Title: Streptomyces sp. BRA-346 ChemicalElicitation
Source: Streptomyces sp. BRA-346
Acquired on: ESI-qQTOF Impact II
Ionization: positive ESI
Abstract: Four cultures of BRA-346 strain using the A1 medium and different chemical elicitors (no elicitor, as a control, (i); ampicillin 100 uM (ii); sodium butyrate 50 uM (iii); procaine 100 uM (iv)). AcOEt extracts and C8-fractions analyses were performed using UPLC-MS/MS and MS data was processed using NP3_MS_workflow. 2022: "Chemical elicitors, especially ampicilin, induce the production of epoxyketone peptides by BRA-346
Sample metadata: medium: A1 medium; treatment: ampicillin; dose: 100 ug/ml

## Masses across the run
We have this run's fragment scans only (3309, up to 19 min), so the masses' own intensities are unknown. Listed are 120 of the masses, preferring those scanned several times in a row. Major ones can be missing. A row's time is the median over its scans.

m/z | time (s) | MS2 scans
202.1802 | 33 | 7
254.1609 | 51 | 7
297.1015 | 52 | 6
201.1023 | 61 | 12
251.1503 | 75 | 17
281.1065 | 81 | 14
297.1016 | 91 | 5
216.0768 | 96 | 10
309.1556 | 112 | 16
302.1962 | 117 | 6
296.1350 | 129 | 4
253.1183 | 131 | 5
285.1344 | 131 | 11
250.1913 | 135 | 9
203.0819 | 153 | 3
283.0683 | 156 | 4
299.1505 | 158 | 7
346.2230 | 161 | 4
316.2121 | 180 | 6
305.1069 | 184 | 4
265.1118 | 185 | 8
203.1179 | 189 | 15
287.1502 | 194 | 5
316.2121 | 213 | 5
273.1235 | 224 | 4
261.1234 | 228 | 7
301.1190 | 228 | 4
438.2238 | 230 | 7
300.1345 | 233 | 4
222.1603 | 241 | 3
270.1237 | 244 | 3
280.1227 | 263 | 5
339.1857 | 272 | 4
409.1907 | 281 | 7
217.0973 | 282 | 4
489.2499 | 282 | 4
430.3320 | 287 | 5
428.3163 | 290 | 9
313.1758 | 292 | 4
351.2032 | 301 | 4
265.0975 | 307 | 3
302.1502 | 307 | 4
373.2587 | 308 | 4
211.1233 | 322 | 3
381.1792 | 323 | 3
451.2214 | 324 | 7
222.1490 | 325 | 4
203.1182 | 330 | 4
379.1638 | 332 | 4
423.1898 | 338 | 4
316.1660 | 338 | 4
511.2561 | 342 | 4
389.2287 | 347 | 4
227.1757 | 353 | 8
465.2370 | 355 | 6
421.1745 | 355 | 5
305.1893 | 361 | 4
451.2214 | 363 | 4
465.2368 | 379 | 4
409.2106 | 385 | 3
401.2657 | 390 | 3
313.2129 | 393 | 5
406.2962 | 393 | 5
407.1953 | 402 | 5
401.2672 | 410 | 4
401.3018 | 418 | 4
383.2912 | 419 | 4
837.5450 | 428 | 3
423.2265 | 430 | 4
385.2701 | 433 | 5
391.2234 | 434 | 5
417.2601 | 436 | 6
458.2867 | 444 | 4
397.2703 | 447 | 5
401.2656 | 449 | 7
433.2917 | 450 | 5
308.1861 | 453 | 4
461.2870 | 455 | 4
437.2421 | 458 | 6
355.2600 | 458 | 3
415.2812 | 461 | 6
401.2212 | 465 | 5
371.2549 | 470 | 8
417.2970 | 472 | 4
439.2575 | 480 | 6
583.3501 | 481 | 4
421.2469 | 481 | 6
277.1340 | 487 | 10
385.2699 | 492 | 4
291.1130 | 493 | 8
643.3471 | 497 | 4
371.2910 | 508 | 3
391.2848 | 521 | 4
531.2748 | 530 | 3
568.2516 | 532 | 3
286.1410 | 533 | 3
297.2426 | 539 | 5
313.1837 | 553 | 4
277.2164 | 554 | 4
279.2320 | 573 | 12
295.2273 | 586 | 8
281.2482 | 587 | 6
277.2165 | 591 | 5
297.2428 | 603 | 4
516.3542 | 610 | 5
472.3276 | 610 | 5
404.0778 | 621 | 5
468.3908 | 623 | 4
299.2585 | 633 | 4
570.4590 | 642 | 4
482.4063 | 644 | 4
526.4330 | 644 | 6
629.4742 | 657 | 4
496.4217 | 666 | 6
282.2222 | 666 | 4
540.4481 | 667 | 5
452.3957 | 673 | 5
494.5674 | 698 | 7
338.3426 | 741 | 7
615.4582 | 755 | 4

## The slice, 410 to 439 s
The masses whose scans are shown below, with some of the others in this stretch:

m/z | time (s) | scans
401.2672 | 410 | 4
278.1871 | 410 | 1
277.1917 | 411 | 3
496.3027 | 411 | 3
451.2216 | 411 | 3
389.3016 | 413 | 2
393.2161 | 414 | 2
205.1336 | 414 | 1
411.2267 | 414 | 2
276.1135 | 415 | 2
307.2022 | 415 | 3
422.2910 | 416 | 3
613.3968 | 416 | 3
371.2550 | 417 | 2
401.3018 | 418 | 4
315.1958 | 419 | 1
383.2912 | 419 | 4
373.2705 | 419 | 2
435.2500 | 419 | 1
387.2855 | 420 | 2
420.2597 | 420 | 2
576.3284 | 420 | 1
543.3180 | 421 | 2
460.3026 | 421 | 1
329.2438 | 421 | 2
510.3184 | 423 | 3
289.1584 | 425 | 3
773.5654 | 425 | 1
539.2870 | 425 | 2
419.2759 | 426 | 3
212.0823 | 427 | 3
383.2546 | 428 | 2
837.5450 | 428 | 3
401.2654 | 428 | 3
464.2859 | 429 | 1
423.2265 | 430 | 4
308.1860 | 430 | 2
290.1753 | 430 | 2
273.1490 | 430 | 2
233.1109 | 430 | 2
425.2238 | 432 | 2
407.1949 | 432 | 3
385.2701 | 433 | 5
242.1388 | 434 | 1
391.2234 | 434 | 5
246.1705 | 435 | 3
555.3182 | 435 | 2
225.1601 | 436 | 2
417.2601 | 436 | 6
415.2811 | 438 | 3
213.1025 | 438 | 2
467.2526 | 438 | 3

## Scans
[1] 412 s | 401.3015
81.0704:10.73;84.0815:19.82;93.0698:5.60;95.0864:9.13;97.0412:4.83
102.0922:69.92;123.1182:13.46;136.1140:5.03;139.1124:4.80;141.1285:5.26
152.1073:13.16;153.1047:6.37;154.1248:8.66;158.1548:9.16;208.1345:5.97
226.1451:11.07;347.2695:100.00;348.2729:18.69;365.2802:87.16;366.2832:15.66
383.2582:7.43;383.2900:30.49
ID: Ion C21H41N2O5+, likely [M+H]+ of C21H40N2O5; structure open.
Annotated peaks: 365.2802 C21H37N2O3+ (loss of 2 H2O); 347.2695 C21H35N2O2+ (loss of 3 H2O); 226.1451 C12H20NO3+; 208.1345 C12H18NO2+; 158.1548 C9H20NO+; 152.1073 C9H14NO+; 141.1285 C9H17O+; 139.1124 C9H15O+; 123.1182 C9H15+; 102.0922 C5H12NO+; 95.0864 C7H11+; 93.0698 C7H9+; 84.0815 C5H10N+; 81.0704 C6H9+

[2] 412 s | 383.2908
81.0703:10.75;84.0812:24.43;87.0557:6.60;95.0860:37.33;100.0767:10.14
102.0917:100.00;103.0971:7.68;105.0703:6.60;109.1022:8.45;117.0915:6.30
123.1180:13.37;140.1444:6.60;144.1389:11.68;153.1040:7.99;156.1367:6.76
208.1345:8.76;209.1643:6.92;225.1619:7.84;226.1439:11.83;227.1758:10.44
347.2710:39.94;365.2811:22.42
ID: Elutes with scan 1, and the two masses fit one molecule, C21H40N2O5, as [M+H]+ there and [M+H-H2O]+ here. That would make the ion C21H39N2O4+.
Annotated peaks: 365.2811 C21H37N2O3+ (loss of H2O); 347.2710 C21H35N2O2+ (loss of 2 H2O); 227.1758 C12H23N2O2+; 226.1439 C12H20NO3+; 225.1619 C12H21N2O2+; 208.1345 C12H18NO2+; 144.1389 C8H18NO+; 140.1444 C9H18N+; 123.1180 C9H15+; 117.0915 C6H13O2+; 109.1022 C8H13+; 105.0703 C8H9+; 102.0917 C5H12NO+; 100.0767 C5H10NO+; 95.0860 C7H11+; 87.0557 C3H7N2O+; 84.0812 C5H10N+; 81.0703 C6H9+

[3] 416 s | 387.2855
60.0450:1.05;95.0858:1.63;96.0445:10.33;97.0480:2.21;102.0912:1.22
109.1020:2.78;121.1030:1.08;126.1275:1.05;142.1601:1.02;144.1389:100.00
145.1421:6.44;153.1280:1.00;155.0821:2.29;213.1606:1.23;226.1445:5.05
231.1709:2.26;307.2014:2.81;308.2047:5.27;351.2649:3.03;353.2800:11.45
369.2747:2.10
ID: Ion C20H39N2O5+, likely [M+H]+ of C20H38N2O5; structure open. Class: Carboxylic acids and derivatives.
Annotated peaks: 226.1445 C12H20NO3+; 144.1389 C8H18NO+; 96.0445 C5H6NO+

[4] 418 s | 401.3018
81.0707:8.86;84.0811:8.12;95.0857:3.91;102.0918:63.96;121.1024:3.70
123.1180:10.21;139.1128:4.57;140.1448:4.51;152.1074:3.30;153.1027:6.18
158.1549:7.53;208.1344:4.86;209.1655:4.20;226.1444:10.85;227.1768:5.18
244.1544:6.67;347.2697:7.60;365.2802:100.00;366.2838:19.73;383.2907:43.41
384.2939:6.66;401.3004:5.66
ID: Ion C21H41N2O5+, likely [M+H]+ of C21H40N2O5; structure open.
Annotated peaks: 401.3004 precursor; 383.2907 C21H39N2O4+ (loss of H2O); 365.2802 C21H37N2O3+ (loss of 2 H2O); 347.2697 C21H35N2O2+ (loss of 3 H2O); 244.1544 C12H22NO4+; 227.1768 C12H23N2O2+; 226.1444 C12H20NO3+; 209.1655 C12H21N2O+; 208.1344 C12H18NO2+; 158.1549 C9H20NO+; 153.1027 C8H13N2O+; 140.1448 C9H18N+; 139.1128 C9H15O+; 123.1180 C9H15+; 102.0918 C5H12NO+; 84.0811 C5H10N+; 81.0707 C6H9+

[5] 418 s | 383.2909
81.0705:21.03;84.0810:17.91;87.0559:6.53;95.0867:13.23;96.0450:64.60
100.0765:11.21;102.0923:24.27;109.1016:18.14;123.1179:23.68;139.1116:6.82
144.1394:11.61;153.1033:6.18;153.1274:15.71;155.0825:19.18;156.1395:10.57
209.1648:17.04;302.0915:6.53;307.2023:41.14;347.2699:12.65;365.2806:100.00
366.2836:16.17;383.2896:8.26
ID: Elutes with scan 1, and together they fit one molecule, C21H40N2O5, as [M+H]+ there and [M+H-H2O]+ here. That would make the ion C21H39N2O4+.
Annotated peaks: 383.2896 precursor; 365.2806 C21H37N2O3+ (loss of H2O); 347.2699 C21H35N2O2+ (loss of 2 H2O); 209.1648 C12H21N2O+; 156.1395 C9H18NO+; 155.0825 C7H11N2O2+; 153.1274 C10H17O+; 153.1033 C8H13N2O+; 144.1394 C8H18NO+; 139.1116 C9H15O+; 123.1179 C9H15+; 109.1016 C8H13+; 102.0923 C5H12NO+; 100.0765 C5H10NO+; 96.0450 C5H6NO+; 95.0867 C7H11+; 87.0559 C3H7N2O+; 84.0810 C5H10N+; 81.0705 C6H9+

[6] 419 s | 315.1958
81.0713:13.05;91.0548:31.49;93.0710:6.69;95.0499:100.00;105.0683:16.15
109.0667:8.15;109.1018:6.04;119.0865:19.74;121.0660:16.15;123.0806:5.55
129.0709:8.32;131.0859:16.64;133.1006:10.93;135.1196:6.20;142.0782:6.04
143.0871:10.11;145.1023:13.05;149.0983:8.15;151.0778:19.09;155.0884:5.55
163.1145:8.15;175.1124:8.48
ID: Ion formula C20H27O3+; adduct and structure open.
Annotated peaks: 175.1124 C12H15O+; 145.1023 C11H13+; 143.0871 C11H11+; 131.0859 C10H11+; 129.0709 C10H9+; 123.0806 C8H11O+; 121.0660 C8H9O+; 119.0865 C9H11+; 109.1018 C8H13+; 95.0499 C6H7O+; 93.0710 C7H9+; 91.0548 C7H7+

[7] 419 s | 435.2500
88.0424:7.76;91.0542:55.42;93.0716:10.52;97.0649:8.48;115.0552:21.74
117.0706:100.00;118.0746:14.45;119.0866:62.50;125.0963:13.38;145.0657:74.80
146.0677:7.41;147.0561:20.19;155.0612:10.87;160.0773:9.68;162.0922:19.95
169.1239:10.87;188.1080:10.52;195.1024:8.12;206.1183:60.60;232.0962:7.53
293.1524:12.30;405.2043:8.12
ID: Fragments with one fitting formula: 169.1239 C10H17O2+, 119.0866 C9H11+, 117.0706 C9H9+, 115.0552 C9H7+, 91.0542 C7H7+. Possible markers: 91.0542 (benzyl or tropylium). Formula candidates: C23H35N2O6+ 0.41. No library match.

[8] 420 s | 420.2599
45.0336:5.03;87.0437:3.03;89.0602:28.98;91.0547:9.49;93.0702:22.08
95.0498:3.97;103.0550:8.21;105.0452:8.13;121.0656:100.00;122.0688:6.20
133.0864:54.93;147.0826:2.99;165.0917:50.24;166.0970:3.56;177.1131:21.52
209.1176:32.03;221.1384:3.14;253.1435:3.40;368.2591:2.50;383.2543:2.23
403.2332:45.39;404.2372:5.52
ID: [M+NH4]+ of C20H34O8, probably OCCOCCOCCOCCOCCOCCOCCOc1ccccc1.
Candidates for C20H34O8 [M+NH4]+, with the chance of each: 0.77 OCCOCCOCCOCCOCCOCCOCCOc1ccccc1; 0.23 other
Annotated peaks: 403.2332 C20H35O8+ (loss of NH3); 209.1176 C12H17O3+ (piece *CCOCCOCCOc1ccccc1); 177.1131 C8H17O4+ (piece *CCOCCOCCOCCO); 165.0917 C10H13O2+ (piece *CCOCCOc1ccccc1); 133.0864 C6H13O3+ (piece *CCOCCOCCO); 121.0656 C8H9O+ (piece *CCOc1ccccc1); 103.0550 C8H7+; 93.0702 C7H9+; 91.0547 C7H7+; 89.0602 C4H9O2+ (piece *CCOCCO); 45.0336 C2H5O+

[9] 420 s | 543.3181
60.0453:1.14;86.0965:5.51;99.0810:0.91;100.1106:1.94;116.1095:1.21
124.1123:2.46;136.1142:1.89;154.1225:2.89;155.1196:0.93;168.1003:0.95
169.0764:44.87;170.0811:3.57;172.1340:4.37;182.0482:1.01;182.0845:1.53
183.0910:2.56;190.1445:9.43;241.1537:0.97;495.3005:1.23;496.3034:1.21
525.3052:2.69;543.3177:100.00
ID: Fragments with one fitting formula: 124.1123 C8H14N+, 86.0965 C5H12N+. Formula: undetermined. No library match.

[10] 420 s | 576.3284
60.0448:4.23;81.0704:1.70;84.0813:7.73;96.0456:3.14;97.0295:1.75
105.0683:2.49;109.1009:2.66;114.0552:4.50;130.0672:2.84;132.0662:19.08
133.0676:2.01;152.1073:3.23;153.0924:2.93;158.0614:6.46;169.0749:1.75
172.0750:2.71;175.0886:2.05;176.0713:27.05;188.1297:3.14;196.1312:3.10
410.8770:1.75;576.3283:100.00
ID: Formula candidates: C26H52NNaO9P+ 0.69. If right, neutral C26H52NO9P, [M+Na]+. If C26H52NNaO9P+: fragment formulas: 196.1312 C9H19NNaO2+, 188.1297 C9H18NO3+, 176.0713 C10H10NO2+, 158.0614 C10H8NO+, 153.0924 C9H13O2+, 152.1073 C9H14NO+, 132.0662 C5H10NO3+, 114.0552 C5H8NO2+, 109.1009 C8H13+, 97.0295 C5H5O2+, 96.0456 C5H6NO+, 84.0813 C5H10N+, 81.0704 C6H9+, 60.0448 C2H6NO+. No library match.

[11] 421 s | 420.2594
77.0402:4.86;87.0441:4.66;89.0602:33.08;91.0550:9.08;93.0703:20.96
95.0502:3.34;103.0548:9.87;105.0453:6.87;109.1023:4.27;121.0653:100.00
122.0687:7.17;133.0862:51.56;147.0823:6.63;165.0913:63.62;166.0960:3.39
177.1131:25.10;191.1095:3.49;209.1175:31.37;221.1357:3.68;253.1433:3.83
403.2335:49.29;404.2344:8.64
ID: [M+NH4]+ of C20H34O8, probably OCCOCCOCCOCCOCCOCCOCCOc1ccccc1.
Candidates for C20H34O8 [M+NH4]+, with the chance of each: 0.77 OCCOCCOCCOCCOCCOCCOCCOc1ccccc1; 0.23 other
Annotated peaks: 403.2335 C20H35O8+ (loss of NH3); 209.1175 C12H17O3+ (piece *CCOCCOCCOc1ccccc1); 177.1131 C8H17O4+ (piece *CCOCCOCCOCCO); 165.0913 C10H13O2+ (piece *CCOCCOc1ccccc1); 133.0862 C6H13O3+ (piece *CCOCCOCCO); 121.0653 C8H9O+ (piece *CCOc1ccccc1); 109.1023 C8H13+; 103.0548 C8H7+; 93.0703 C7H9+; 91.0550 C7H7+; 89.0602 C4H9O2+ (piece *CCOCCO); 87.0441 C4H7O2+

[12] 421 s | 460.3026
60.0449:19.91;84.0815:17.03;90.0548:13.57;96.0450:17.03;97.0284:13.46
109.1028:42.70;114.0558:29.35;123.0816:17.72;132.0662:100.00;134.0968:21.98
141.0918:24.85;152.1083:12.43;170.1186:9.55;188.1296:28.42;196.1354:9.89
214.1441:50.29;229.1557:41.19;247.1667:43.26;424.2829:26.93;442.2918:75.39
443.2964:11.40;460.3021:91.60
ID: Tentative composition C22H42N3O7+. This ion alone may not settle the call.
Annotated peaks: 460.3021 precursor; 442.2918 C22H40N3O6+ (loss of H2O); 424.2829 C22H38N3O5+ (loss of 2 H2O); 247.1667 C11H23N2O4+; 229.1557 C11H21N2O3+; 214.1441 C11H20NO3+; 188.1296 C9H18NO3+; 170.1186 C9H16NO2+; 152.1083 C9H14NO+; 141.0918 C8H13O2+; 134.0968 C9H12N+; 132.0662 C5H10NO3+; 123.0816 C8H11O+; 114.0558 C5H8NO2+; 97.0284 C5H5O2+; 96.0450 C5H6NO+; 90.0548 C3H8NO2+; 84.0815 C5H10N+; 60.0449 C2H6NO+

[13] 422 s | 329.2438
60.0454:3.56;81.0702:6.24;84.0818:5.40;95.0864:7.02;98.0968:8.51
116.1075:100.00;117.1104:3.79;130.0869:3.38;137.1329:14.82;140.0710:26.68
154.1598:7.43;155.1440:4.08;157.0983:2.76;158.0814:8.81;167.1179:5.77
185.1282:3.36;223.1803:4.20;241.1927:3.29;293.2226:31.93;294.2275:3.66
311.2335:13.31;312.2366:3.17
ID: Ion C17H33N2O4+, likely [M+H]+ of C17H32N2O4; structure open.
Annotated peaks: 311.2335 C17H31N2O3+ (loss of H2O); 293.2226 C17H29N2O2+ (loss of 2 H2O); 223.1803 C13H23N2O+; 167.1179 C9H15N2O+; 158.0814 C7H12NO3+; 155.1440 C10H19O+; 154.1598 C10H20N+; 140.0710 C7H10NO2+; 137.1329 C10H17+; 116.1075 C6H14NO+; 98.0968 C6H12N+; 95.0864 C7H11+; 84.0818 C5H10N+; 81.0702 C6H9+

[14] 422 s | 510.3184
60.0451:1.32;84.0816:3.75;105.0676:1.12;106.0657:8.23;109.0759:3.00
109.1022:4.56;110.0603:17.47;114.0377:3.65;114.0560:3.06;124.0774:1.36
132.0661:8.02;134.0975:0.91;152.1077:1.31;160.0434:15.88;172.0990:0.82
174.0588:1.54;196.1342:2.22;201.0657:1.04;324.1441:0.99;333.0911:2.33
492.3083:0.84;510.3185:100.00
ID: Fragments with one fitting formula: 152.1077 C9H14NO+, 134.0975 C9H12N+, 132.0661 C5H10NO3+, 114.0560 C5H8NO2+, 109.1022 C8H13+, 109.0759 C6H9N2+, 106.0657 C7H8N+, 84.0816 C5H10N+, 60.0451 C2H6NO+. Possible markers: 84.0816 (lysine or pipecolate immonium). Formula: undetermined. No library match.

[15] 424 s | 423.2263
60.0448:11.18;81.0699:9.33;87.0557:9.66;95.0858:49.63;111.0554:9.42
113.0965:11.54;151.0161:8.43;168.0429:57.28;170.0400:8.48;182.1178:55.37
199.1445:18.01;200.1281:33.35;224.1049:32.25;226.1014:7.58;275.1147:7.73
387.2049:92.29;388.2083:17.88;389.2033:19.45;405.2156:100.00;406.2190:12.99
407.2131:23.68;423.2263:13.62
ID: Tentative composition C20H36KN2O5+. This ion alone may not settle the call.
Annotated peaks: 423.2263 precursor; 405.2156 C20H34KN2O4+ (loss of H2O); 387.2049 C20H32KN2O3+ (loss of 2 H2O); 226.1014 C13H17KN+; 224.1049 C10H19KNO2+; 200.1281 C10H18NO3+; 199.1445 C10H19N2O2+; 182.1178 C10H16NO2+; 168.0429 C6H11KNO2+; 151.0161 C6H8KO2+; 113.0965 C7H13O+; 111.0554 C5H7N2O+; 95.0858 C7H11+; 87.0557 C3H7N2O+; 81.0699 C6H9+; 60.0448 C2H6NO+

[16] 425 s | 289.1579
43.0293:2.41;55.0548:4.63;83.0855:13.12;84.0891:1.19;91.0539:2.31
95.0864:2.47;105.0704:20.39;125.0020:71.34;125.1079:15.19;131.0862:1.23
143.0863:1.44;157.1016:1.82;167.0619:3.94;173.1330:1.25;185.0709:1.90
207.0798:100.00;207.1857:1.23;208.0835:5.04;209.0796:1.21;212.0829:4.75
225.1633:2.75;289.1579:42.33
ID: Tentative composition C13H25N2O3S+.
Candidates for C13H24N2O3S [M+H]+, with the chance of each: 0.46 (cyclohexylamino)-cyclohexyliminomethanesulfonic acid, O=S(=O)(O)C(=NC1CCCCC1)NC1CCCCC1; 0.54 other
Annotated peaks: 289.1579 precursor; 207.0798 C7H15N2O3S+ (loss of C6H10); 125.1079 C7H13N2+; 105.0704 C8H9+; 83.0855 C6H11+; 55.0548 C4H7+

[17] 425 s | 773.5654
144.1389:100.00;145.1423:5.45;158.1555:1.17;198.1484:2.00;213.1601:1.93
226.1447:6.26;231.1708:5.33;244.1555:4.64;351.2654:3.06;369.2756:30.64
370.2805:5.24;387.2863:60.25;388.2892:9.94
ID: Tentative composition C40H77N4O10+. This ion alone may not settle the call.
Annotated peaks: 387.2863 C20H39N2O5+; 369.2756 C20H37N2O4+; 244.1555 C12H22NO4+; 231.1708 C11H23N2O3+; 226.1447 C12H20NO3+; 144.1389 C8H18NO+

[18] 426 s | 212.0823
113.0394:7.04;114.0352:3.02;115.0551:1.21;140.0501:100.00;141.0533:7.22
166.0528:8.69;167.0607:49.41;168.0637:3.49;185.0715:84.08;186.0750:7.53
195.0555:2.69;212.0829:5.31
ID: Ion formula C12H10N3O+; adduct and structure open.
Annotated peaks: 212.0829 precursor; 185.0715 C11H9N2O+ (loss of HCN); 167.0607 C11H7N2+ (loss of CH3NO); 140.0501 C10H6N+ (loss of C2H4N2O); 113.0394 C9H5+ (loss of C3H5N3O)

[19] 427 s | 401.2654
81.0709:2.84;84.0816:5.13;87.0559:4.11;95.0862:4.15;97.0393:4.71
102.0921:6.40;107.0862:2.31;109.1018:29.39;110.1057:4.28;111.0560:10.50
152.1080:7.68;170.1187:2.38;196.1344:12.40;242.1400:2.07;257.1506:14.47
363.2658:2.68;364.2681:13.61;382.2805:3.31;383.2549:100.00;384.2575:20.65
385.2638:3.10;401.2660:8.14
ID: Ion formula C20H37N2O6+; adduct and structure open.
Annotated peaks: 401.2660 precursor; 383.2549 C20H35N2O5+ (loss of H2O); 257.1506 C12H21N2O4+; 196.1344 C11H18NO2+; 152.1080 C9H14NO+; 111.0560 C5H7N2O+; 109.1018 C8H13+; 102.0921 C5H12NO+; 97.0393 C4H5N2O+; 95.0862 C7H11+; 87.0559 C3H7N2O+; 84.0816 C5H10N+

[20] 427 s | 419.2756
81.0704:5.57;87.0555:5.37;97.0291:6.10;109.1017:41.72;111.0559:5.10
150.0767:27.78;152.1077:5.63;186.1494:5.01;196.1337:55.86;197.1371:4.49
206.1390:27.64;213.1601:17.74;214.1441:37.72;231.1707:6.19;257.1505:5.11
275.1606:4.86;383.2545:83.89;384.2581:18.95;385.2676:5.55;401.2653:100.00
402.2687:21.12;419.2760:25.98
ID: Tentative composition C20H39N2O7+.
Annotated peaks: 419.2760 precursor; 401.2653 C20H37N2O6+ (loss of H2O); 383.2545 C20H35N2O5+ (loss of 2 H2O); 275.1606 C12H23N2O5+; 257.1505 C12H21N2O4+; 231.1707 C11H23N2O3+; 214.1441 C11H20NO3+; 213.1601 C11H21N2O2+; 206.1390 C9H20NO4+; 196.1337 C11H18NO2+; 186.1494 C10H20NO2+; 152.1077 C9H14NO+; 150.0767 C5H12NO4+; 111.0559 C5H7N2O+; 109.1017 C8H13+; 97.0291 C5H5O2+; 87.0555 C3H7N2O+; 81.0704 C6H9+

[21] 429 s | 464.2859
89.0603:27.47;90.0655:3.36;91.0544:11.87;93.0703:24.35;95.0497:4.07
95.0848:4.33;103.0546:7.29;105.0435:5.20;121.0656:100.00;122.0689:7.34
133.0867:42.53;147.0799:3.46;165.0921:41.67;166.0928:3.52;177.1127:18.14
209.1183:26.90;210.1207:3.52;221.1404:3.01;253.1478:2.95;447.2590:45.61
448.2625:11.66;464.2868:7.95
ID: [M+NH4]+ of C22H38O9; best candidate, uncertain: OCCOCCOCCOCCOCCOCCOCCOCCOc1ccccc1.
Candidates for C22H38O9 [M+NH4]+, with the chance of each: 0.66 OCCOCCOCCOCCOCCOCCOCCOCCOc1ccccc1; 0.34 other
Annotated peaks: 464.2868 precursor; 447.2590 C22H39O9+ (loss of NH3); 209.1183 C12H17O3+; 177.1127 C8H17O4+; 165.0921 C10H13O2+; 133.0867 C6H13O3+; 121.0656 C8H9O+; 103.0546 C8H7+; 95.0497 C6H7O+; 93.0703 C7H9+; 91.0544 C7H7+; 89.0603 C4H9O2+

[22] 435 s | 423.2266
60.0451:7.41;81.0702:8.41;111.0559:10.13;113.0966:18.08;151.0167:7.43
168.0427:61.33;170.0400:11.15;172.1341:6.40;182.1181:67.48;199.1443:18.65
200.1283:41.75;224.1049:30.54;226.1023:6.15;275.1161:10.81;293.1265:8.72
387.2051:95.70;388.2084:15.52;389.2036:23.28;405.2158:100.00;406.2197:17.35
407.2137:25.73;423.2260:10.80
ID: Ion C20H36KN2O5+, likely [M+K]+ of C20H36N2O5; structure open. This ion alone may not settle the call.
Annotated peaks: 423.2260 precursor; 405.2158 C20H34KN2O4+ (loss of H2O); 387.2051 C20H32KN2O3+ (loss of 2 H2O); 293.1265 C13H22KN2O3+; 275.1161 C13H20KN2O2+; 224.1049 C10H19KNO2+; 200.1283 C10H18NO3+; 199.1443 C10H19N2O2+; 182.1181 C10H16NO2+; 172.1341 C9H18NO2+; 168.0427 C6H11KNO2+; 151.0167 C6H8KO2+; 113.0966 C7H13O+; 111.0559 C5H7N2O+; 81.0702 C6H9+; 60.0451 C2H6NO+

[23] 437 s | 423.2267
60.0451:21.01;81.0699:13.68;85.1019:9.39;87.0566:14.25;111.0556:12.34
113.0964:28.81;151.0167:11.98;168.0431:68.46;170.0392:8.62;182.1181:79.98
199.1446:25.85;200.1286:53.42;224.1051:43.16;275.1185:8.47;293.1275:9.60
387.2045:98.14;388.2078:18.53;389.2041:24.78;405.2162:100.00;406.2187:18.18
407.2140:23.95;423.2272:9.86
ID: Ion C20H36KN2O5+, likely [M+K]+ of C20H36N2O5; structure open. This ion alone may not settle the call.
Annotated peaks: 423.2272 precursor; 405.2162 C20H34KN2O4+ (loss of H2O); 387.2045 C20H32KN2O3+ (loss of 2 H2O); 293.1275 C13H22KN2O3+; 224.1051 C10H19KNO2+; 200.1286 C10H18NO3+; 199.1446 C10H19N2O2+; 182.1181 C10H16NO2+; 168.0431 C6H11KNO2+; 151.0167 C6H8KO2+; 113.0964 C7H13O+; 111.0556 C5H7N2O+; 87.0566 C3H7N2O+; 85.1019 C6H13+; 81.0699 C6H9+; 60.0451 C2H6NO+

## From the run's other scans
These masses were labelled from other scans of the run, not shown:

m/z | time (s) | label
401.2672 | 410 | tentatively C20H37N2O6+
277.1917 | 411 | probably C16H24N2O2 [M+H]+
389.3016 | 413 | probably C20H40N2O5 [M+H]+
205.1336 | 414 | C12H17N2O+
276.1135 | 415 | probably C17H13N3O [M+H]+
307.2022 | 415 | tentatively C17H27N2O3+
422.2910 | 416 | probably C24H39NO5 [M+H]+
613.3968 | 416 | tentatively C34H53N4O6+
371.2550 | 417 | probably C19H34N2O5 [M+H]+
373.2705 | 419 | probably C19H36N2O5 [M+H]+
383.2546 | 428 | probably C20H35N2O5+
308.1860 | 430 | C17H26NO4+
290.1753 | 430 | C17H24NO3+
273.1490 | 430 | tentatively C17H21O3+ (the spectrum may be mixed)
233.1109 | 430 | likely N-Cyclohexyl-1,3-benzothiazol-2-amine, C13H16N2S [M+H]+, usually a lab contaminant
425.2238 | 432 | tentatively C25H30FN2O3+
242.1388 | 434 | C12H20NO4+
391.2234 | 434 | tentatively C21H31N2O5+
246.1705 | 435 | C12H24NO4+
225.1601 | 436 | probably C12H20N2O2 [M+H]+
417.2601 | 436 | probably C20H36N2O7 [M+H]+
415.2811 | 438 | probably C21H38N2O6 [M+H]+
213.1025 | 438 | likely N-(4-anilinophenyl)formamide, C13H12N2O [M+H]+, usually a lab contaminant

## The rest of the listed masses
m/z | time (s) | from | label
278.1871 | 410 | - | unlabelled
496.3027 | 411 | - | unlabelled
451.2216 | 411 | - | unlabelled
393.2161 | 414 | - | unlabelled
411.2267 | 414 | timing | probably [M+K]+ of the molecule that gives 373.2705 (C19H36N2O5)
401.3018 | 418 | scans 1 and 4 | probably C21H40N2O5 [M+H]+
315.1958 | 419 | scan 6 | C20H27O3+
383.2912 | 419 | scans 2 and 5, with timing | probably [M+H-H2O]+ of the molecule that gives 401.3018 (C21H40N2O5)
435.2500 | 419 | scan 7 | unlabelled
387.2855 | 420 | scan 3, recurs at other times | probably C20H38N2O5 [M+H]+ (perhaps background, or a peak's tail)
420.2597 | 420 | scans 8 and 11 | likely OCCOCCOCCOCCOCCOCCOCCOc1ccccc1, C20H34O8 [M+NH4]+, usually a lab contaminant
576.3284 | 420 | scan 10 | unlabelled
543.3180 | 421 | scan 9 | unlabelled
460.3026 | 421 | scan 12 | tentatively C22H42N3O7+
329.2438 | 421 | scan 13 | probably C17H32N2O4 [M+H]+
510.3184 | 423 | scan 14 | unlabelled
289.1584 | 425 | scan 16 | tentatively C13H25N2O3S+
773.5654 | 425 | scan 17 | tentatively C40H77N4O10+
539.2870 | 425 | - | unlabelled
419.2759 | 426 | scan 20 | tentatively C20H39N2O7+
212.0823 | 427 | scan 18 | C12H10N3O+
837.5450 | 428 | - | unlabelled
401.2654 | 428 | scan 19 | C20H37N2O6+
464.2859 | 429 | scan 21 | tentatively OCCOCCOCCOCCOCCOCCOCCOCCOc1ccccc1, C22H38O9 [M+NH4]+, usually a lab contaminant
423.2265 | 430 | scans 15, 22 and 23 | probably C20H36N2O5 [M+K]+
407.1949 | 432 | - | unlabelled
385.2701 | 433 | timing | probably [M+H]+ of the molecule that gives 423.2265 (C20H36N2O5)
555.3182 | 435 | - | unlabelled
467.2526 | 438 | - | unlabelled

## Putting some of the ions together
- At 418 s, 2 masses probably come from one molecule, C21H40N2O5: 401.3018 [M+H]+ and 383.2912 [M+H-H2O]+.
- At 419 s, 2 masses probably come from one molecule, C19H36N2O5: 373.2705 [M+H]+ and 411.2267 [M+K]+.
- At 430 s, 2 masses probably come from one molecule, C20H36N2O5: 423.2265 [M+K]+ and 385.2701 [M+H]+.